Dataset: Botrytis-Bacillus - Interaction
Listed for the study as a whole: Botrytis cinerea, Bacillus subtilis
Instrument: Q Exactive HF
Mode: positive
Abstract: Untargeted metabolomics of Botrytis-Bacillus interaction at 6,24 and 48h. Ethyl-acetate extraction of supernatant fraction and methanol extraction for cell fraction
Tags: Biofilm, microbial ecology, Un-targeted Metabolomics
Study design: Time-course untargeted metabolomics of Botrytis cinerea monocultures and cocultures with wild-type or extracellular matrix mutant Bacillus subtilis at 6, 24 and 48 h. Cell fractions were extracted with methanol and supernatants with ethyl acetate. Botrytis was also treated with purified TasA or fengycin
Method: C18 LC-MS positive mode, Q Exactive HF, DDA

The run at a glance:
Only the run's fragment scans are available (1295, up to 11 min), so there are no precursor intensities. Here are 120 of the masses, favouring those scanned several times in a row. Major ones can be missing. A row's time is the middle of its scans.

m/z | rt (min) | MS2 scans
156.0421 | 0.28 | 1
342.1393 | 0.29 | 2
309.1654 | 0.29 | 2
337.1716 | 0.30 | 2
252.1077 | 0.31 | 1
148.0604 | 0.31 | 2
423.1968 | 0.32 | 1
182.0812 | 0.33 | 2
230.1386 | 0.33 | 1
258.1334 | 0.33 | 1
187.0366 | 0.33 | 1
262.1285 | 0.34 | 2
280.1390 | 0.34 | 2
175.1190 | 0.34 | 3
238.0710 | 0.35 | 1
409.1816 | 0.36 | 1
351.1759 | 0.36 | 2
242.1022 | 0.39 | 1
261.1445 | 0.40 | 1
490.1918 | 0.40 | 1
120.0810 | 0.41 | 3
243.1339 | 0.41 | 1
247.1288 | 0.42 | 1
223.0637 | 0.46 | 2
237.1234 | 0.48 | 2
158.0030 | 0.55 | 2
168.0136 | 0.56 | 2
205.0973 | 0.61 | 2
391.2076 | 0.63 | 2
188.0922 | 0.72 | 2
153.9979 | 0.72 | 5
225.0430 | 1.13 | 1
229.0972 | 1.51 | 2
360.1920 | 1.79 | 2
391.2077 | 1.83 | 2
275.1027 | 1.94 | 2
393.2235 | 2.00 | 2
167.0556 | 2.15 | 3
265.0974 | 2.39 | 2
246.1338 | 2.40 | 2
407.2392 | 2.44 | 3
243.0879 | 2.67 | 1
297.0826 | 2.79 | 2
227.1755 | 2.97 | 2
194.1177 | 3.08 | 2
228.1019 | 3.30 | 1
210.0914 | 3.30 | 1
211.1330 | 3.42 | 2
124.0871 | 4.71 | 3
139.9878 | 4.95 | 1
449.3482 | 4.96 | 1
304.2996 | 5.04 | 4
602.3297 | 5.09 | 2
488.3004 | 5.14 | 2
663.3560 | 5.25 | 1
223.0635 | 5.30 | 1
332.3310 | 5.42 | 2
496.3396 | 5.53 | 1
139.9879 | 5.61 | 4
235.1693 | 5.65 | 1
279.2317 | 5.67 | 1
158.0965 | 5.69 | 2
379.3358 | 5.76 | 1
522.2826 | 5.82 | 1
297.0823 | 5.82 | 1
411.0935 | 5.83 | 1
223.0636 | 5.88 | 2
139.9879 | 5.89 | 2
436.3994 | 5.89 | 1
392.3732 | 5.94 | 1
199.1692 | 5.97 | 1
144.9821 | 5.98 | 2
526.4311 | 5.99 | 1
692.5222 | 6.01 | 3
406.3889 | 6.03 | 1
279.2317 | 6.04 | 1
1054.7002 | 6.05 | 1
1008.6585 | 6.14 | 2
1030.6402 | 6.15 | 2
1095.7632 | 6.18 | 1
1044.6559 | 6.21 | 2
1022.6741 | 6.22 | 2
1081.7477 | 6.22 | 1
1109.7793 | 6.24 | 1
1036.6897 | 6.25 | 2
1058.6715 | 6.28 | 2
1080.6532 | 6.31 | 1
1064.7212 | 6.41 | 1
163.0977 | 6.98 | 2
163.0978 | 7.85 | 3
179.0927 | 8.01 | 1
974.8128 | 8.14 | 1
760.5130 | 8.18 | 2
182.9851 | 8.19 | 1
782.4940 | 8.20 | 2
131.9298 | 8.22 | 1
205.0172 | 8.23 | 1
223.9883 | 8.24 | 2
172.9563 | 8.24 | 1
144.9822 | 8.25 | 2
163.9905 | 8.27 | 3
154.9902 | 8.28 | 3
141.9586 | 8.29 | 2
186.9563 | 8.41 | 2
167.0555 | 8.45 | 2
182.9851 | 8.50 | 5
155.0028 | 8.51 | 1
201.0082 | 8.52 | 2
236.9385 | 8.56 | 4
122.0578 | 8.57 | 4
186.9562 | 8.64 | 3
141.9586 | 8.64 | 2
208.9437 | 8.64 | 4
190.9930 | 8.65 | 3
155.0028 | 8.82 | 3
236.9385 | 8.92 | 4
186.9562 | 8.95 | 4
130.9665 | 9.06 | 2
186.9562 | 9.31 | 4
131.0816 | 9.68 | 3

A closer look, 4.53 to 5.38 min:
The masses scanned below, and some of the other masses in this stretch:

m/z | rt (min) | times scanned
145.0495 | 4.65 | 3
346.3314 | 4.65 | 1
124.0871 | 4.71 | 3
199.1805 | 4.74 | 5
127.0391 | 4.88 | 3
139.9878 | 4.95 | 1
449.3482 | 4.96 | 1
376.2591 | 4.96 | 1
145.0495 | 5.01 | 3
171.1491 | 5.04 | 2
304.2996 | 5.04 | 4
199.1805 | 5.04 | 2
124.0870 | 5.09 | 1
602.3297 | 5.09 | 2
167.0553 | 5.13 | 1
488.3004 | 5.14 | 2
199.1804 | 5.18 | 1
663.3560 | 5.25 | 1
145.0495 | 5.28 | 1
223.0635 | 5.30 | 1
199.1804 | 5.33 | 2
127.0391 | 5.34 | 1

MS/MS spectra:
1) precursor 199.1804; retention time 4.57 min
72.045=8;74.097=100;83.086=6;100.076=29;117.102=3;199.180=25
Ion C11H23N2O+, likely [M+H]+ of C11H22N2O; structure open. Estimated probability 0.96. Likely class: Organic carbonic acids and derivatives.
Assigned peaks: 199.180 = precursor; 100.076 = C5H10NO+ (loss of C6H13N); 83.086 = C6H11+ (loss of C5H12N2O); 74.097 = C4H12N+ (loss of C7H11NO); 72.045 = C3H6NO+ (loss of C8H17N)
Ranked candidates for C11H22N2O [M+H]+: 3-cyclohexyl-1,1-diethylurea, CCN(CC)C(=O)NC1CCCCC1 20%; none of these 80%

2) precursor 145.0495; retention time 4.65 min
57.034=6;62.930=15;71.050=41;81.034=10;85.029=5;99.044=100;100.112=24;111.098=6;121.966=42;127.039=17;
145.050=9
Composition C6H9O4+; not identified further. Possibly formed in the source. Estimated probability 1.00.
Assigned peaks: 145.050 = precursor; 127.039 = C6H7O3+ (loss of H2O); 99.044 = C5H7O2+ (loss of CH2O2); 85.029 = C4H5O2+ (loss of C2H4O2); 81.034 = C5H5O+ (loss of CH2O2 + H2O); 71.050 = C4H7O+ (loss of C2H2O3); 57.034 = C3H5O+ (loss of C3H4O3)

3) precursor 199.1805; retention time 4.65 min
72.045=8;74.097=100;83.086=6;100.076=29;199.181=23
Ion C11H23N2O+, likely [M+H]+ of C11H22N2O; structure open. Estimated probability 0.96. Likely class: Organic carbonic acids and derivatives.
Assigned peaks: 199.181 = precursor; 100.076 = C5H10NO+ (loss of C6H13N); 83.086 = C6H11+ (loss of C5H12N2O); 74.097 = C4H12N+ (loss of C7H11NO); 72.045 = C3H6NO+ (loss of C8H17N)
Ranked candidates for C11H22N2O [M+H]+: 3-cyclohexyl-1,1-diethylurea, CCN(CC)C(=O)NC1CCCCC1 20%; none of these 80%

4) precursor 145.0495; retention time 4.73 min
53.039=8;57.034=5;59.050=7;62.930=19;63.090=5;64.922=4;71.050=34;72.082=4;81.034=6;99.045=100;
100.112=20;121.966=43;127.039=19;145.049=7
Composition C6H9O4+; not identified further. Possibly formed in the source. Estimated probability 1.00.
Assigned peaks: 145.049 = precursor; 127.039 = C6H7O3+ (loss of H2O); 99.045 = C5H7O2+ (loss of CH2O2); 81.034 = C5H5O+ (loss of CH2O2 + H2O); 71.050 = C4H7O+ (loss of C2H2O3); 59.050 = C3H7O+ (loss of C3H2O3); 57.034 = C3H5O+ (loss of C3H4O3); 53.039 = C4H5+ (loss of C2H4O4)

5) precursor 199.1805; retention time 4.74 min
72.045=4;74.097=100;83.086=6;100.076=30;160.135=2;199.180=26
Ion C11H23N2O+, likely [M+H]+ of C11H22N2O; structure open. Estimated probability 0.96. Likely class: Organic carbonic acids and derivatives.
Assigned peaks: 199.180 = precursor; 100.076 = C5H10NO+ (loss of C6H13N); 83.086 = C6H11+ (loss of C5H12N2O); 74.097 = C4H12N+ (loss of C7H11NO); 72.045 = C3H6NO+ (loss of C8H17N)
Ranked candidates for C11H22N2O [M+H]+: 3-cyclohexyl-1,1-diethylurea, CCN(CC)C(=O)NC1CCCCC1 20%; none of these 80%

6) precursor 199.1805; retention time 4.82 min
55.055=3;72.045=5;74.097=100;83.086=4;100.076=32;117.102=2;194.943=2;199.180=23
Ion C11H23N2O+, likely [M+H]+ of C11H22N2O; structure open. Estimated probability 0.96.
Assigned peaks: 199.180 = precursor; 100.076 = C5H10NO+ (loss of C6H13N); 83.086 = C6H11+ (loss of C5H12N2O); 74.097 = C4H12N+ (loss of C7H11NO); 72.045 = C3H6NO+ (loss of C8H17N)
Ranked candidates for C11H22N2O [M+H]+: 3-cyclohexyl-1,1-diethylurea, CCN(CC)C(=O)NC1CCCCC1 20%; none of these 80%

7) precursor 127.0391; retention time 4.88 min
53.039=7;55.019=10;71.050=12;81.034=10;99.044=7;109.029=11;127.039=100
Composition C6H7O3+; not identified further. Estimated probability 1.00.
Assigned peaks: 127.039 = precursor; 109.029 = C6H5O2+ (loss of H2O); 99.044 = C5H7O2+ (loss of CO); 81.034 = C5H5O+ (loss of CH2O2); 71.050 = C4H7O+ (loss of C2O2); 55.019 = C3H3O+ (loss of C3H4O2); 53.039 = C4H5+ (loss of C2H2O3)

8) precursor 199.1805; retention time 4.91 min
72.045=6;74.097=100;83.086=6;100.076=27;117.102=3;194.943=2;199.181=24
Ion C11H23N2O+, likely [M+H]+ of C11H22N2O; structure open. Estimated probability 0.96. Likely class: Organic carbonic acids and derivatives.
Assigned peaks: 199.181 = precursor; 100.076 = C5H10NO+ (loss of C6H13N); 83.086 = C6H11+ (loss of C5H12N2O); 74.097 = C4H12N+ (loss of C7H11NO); 72.045 = C3H6NO+ (loss of C8H17N)
Ranked candidates for C11H22N2O [M+H]+: 3-cyclohexyl-1,1-diethylurea, CCN(CC)C(=O)NC1CCCCC1 20%; none of these 80%

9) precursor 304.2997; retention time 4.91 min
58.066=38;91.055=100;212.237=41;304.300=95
[M]+ of C21H38N: Benzododecinium, CCCCCCCCCCCC[N+](C)(C)Cc1ccccc1, or an isomer much like it. Estimated probability 0.97. Likely class: Benzene and substituted derivatives.
Assigned peaks: 304.300 = precursor; 212.237 = C14H30N+ (loss of C7H8); 91.055 = C7H7+; 58.066 = C3H8N+

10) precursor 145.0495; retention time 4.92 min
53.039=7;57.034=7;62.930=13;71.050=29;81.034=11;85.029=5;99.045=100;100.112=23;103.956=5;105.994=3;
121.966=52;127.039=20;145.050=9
Composition C6H9O4+; not identified further. Possibly formed in the source. Estimated probability 1.00.
Assigned peaks: 145.050 = precursor; 127.039 = C6H7O3+ (loss of H2O); 99.045 = C5H7O2+ (loss of CH2O2); 85.029 = C4H5O2+ (loss of C2H4O2); 81.034 = C5H5O+ (loss of CH2O2 + H2O); 71.050 = C4H7O+ (loss of C2H2O3); 57.034 = C3H5O+ (loss of C3H4O3); 53.039 = C4H5+ (loss of C2H4O4)

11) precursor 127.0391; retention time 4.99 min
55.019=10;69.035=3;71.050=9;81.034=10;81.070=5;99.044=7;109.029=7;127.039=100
Composition C6H7O3+; not identified further. Estimated probability 1.00.
Assigned peaks: 127.039 = precursor; 109.029 = C6H5O2+ (loss of H2O); 99.044 = C5H7O2+ (loss of CO); 81.034 = C5H5O+ (loss of CH2O2); 71.050 = C4H7O+ (loss of C2O2); 69.035 = C4H5O+ (loss of C2H2O2); 55.019 = C3H3O+ (loss of C3H4O2)

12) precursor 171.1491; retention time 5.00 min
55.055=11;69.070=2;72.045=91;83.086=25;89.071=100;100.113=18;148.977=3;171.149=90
Ion C9H19N2O+, likely [M+H]+ of C9H18N2O; structure open. Estimated probability 0.90.
Assigned peaks: 171.149 = precursor; 100.113 = C6H14N+ (loss of C3H5NO); 89.071 = C3H9N2O+ (loss of C6H10); 83.086 = C6H11+ (loss of C3H8N2O); 72.045 = C3H6NO+ (loss of C6H13N); 55.055 = C4H7+ (loss of C5H12N2O)
Ranked candidates for C9H18N2O [M+H]+: 3-Cyclohexyl-1,1-dimethylurea, CN(C)C(=O)NC1CCCCC1 28%; none of these 72%

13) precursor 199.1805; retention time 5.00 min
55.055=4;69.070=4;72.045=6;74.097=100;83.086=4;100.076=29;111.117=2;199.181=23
Ion C11H23N2O+, likely [M+H]+ of C11H22N2O; structure open. Estimated probability 0.96. Likely class: Organic carbonic acids and derivatives.
Assigned peaks: 199.181 = precursor; 100.076 = C5H10NO+ (loss of C6H13N); 83.086 = C6H11+ (loss of C5H12N2O); 74.097 = C4H12N+ (loss of C7H11NO); 72.045 = C3H6NO+ (loss of C8H17N); 69.070 = C5H9+ (loss of C6H14N2O)
Ranked candidates for C11H22N2O [M+H]+: 3-cyclohexyl-1,1-diethylurea, CCN(CC)C(=O)NC1CCCCC1 20%; none of these 80%

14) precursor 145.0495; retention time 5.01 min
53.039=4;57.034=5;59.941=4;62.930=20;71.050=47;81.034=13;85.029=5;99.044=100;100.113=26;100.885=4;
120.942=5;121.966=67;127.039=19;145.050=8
Composition C6H9O4+; not identified further. Possibly formed in the source. Estimated probability 1.00.
Assigned peaks: 145.050 = precursor; 127.039 = C6H7O3+ (loss of H2O); 99.044 = C5H7O2+ (loss of CH2O2); 85.029 = C4H5O2+ (loss of C2H4O2); 81.034 = C5H5O+ (loss of CH2O2 + H2O); 71.050 = C4H7O+ (loss of C2H2O3); 57.034 = C3H5O+ (loss of C3H4O3); 53.039 = C4H5+ (loss of C2H4O4)

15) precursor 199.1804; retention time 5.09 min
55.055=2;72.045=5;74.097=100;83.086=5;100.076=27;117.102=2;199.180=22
Ion C11H23N2O+, likely [M+H]+ of C11H22N2O; structure open. Estimated probability 0.96.
Assigned peaks: 199.180 = precursor; 100.076 = C5H10NO+ (loss of C6H13N); 83.086 = C6H11+ (loss of C5H12N2O); 74.097 = C4H12N+ (loss of C7H11NO); 72.045 = C3H6NO+ (loss of C8H17N)
Ranked candidates for C11H22N2O [M+H]+: 3-cyclohexyl-1,1-diethylurea, CCN(CC)C(=O)NC1CCCCC1 20%; none of these 80%

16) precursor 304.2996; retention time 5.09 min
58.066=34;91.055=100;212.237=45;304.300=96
[M]+ of C21H38N: Benzododecinium, CCCCCCCCCCCC[N+](C)(C)Cc1ccccc1, or an isomer much like it. Estimated probability 0.97. Likely class: Benzene and substituted derivatives.
Assigned peaks: 304.300 = precursor; 212.237 = C14H30N+ (loss of C7H8); 91.055 = C7H7+; 58.066 = C3H8N+

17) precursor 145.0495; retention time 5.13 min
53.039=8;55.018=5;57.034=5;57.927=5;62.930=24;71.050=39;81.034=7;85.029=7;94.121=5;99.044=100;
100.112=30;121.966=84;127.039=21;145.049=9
Composition C6H9O4+; not identified further. Possibly formed in the source. Estimated probability 1.00.
Assigned peaks: 145.049 = precursor; 127.039 = C6H7O3+ (loss of H2O); 99.044 = C5H7O2+ (loss of CH2O2); 85.029 = C4H5O2+ (loss of C2H4O2); 81.034 = C5H5O+ (loss of CH2O2 + H2O); 71.050 = C4H7O+ (loss of C2H2O3); 57.034 = C3H5O+ (loss of C3H4O3); 55.018 = C3H3O+ (loss of C3H6O3); 53.039 = C4H5+ (loss of C2H4O4)

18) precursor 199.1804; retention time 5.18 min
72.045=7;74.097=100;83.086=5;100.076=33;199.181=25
Ion C11H23N2O+, likely [M+H]+ of C11H22N2O; structure open. Estimated probability 0.96. Likely class: Organic carbonic acids and derivatives.
Assigned peaks: 199.181 = precursor; 100.076 = C5H10NO+ (loss of C6H13N); 83.086 = C6H11+ (loss of C5H12N2O); 74.097 = C4H12N+ (loss of C7H11NO); 72.045 = C3H6NO+ (loss of C8H17N)
Ranked candidates for C11H22N2O [M+H]+: 3-cyclohexyl-1,1-diethylurea, CCN(CC)C(=O)NC1CCCCC1 20%; none of these 80%

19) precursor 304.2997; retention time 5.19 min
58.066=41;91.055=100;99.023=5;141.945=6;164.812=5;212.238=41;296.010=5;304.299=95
[M]+ of C21H38N: Benzododecinium, CCCCCCCCCCCC[N+](C)(C)Cc1ccccc1, or an isomer much like it. Estimated probability 0.97. Likely class: Benzene and substituted derivatives.
Assigned peaks: 304.299 = precursor; 212.238 = C14H30N+ (loss of C7H8); 91.055 = C7H7+; 58.066 = C3H8N+

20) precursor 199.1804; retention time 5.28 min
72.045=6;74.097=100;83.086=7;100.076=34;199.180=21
Ion C11H23N2O+, likely [M+H]+ of C11H22N2O; structure open. Estimated probability 0.96. Likely class: Organic carbonic acids and derivatives.
Assigned peaks: 199.180 = precursor; 100.076 = C5H10NO+ (loss of C6H13N); 83.086 = C6H11+ (loss of C5H12N2O); 74.097 = C4H12N+ (loss of C7H11NO); 72.045 = C3H6NO+ (loss of C8H17N)
Ranked candidates for C11H22N2O [M+H]+: 3-cyclohexyl-1,1-diethylurea, CCN(CC)C(=O)NC1CCCCC1 20%; none of these 80%

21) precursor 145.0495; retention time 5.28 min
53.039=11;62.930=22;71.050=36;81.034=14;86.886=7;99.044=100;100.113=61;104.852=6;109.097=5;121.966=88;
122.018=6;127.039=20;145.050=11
Composition C6H9O4+; not identified further. Possibly formed in the source. Estimated probability 1.00.
Assigned peaks: 145.050 = precursor; 127.039 = C6H7O3+ (loss of H2O); 99.044 = C5H7O2+ (loss of CH2O2); 81.034 = C5H5O+ (loss of CH2O2 + H2O); 71.050 = C4H7O+ (loss of C2H2O3); 53.039 = C4H5+ (loss of C2H4O4)

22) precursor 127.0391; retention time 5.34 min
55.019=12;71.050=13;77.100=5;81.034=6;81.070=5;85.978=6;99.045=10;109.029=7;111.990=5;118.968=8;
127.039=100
Composition C6H7O3+; not identified further. Estimated probability 1.00.
Assigned peaks: 127.039 = precursor; 109.029 = C6H5O2+ (loss of H2O); 99.045 = C5H7O2+ (loss of CO); 81.034 = C5H5O+ (loss of CH2O2); 71.050 = C4H7O+ (loss of C2O2); 55.019 = C3H3O+ (loss of C3H4O2)

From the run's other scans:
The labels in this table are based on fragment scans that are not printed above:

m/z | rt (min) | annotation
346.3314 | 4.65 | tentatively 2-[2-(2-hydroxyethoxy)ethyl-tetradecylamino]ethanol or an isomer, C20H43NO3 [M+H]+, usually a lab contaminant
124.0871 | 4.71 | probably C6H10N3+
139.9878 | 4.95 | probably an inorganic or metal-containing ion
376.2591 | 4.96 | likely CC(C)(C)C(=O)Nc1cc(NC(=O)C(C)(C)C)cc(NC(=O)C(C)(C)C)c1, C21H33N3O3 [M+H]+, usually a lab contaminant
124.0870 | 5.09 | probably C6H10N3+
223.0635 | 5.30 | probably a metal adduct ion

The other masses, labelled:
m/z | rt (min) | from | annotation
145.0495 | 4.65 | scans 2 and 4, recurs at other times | C6H9O4+ (perhaps background, or a peak's tail)
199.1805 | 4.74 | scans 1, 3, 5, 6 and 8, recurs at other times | probably C11H22N2O [M+H]+ (perhaps background, or a peak's tail)
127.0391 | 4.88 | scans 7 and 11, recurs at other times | C6H7O3+ (perhaps background, or a peak's tail)
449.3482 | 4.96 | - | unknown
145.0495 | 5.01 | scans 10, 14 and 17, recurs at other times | C6H9O4+ (perhaps background, or a peak's tail)
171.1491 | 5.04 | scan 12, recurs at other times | probably C9H18N2O [M+H]+ (perhaps background, or a peak's tail)
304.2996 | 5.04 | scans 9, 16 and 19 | Benzododecinium or an isomer, C21H38N [M]+, usually a lab contaminant
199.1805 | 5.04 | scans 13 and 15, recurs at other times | probably C11H22N2O [M+H]+ (perhaps background, or a peak's tail)
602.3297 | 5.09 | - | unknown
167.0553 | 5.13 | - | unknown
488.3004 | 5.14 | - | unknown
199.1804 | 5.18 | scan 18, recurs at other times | probably C11H22N2O [M+H]+ (perhaps background, or a peak's tail)
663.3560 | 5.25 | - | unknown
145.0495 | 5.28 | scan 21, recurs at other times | C6H9O4+ (perhaps background, or a peak's tail)
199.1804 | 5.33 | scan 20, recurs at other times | probably C11H22N2O [M+H]+ (perhaps background, or a peak's tail)
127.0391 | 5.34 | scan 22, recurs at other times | C6H7O3+ (perhaps background, or a peak's tail)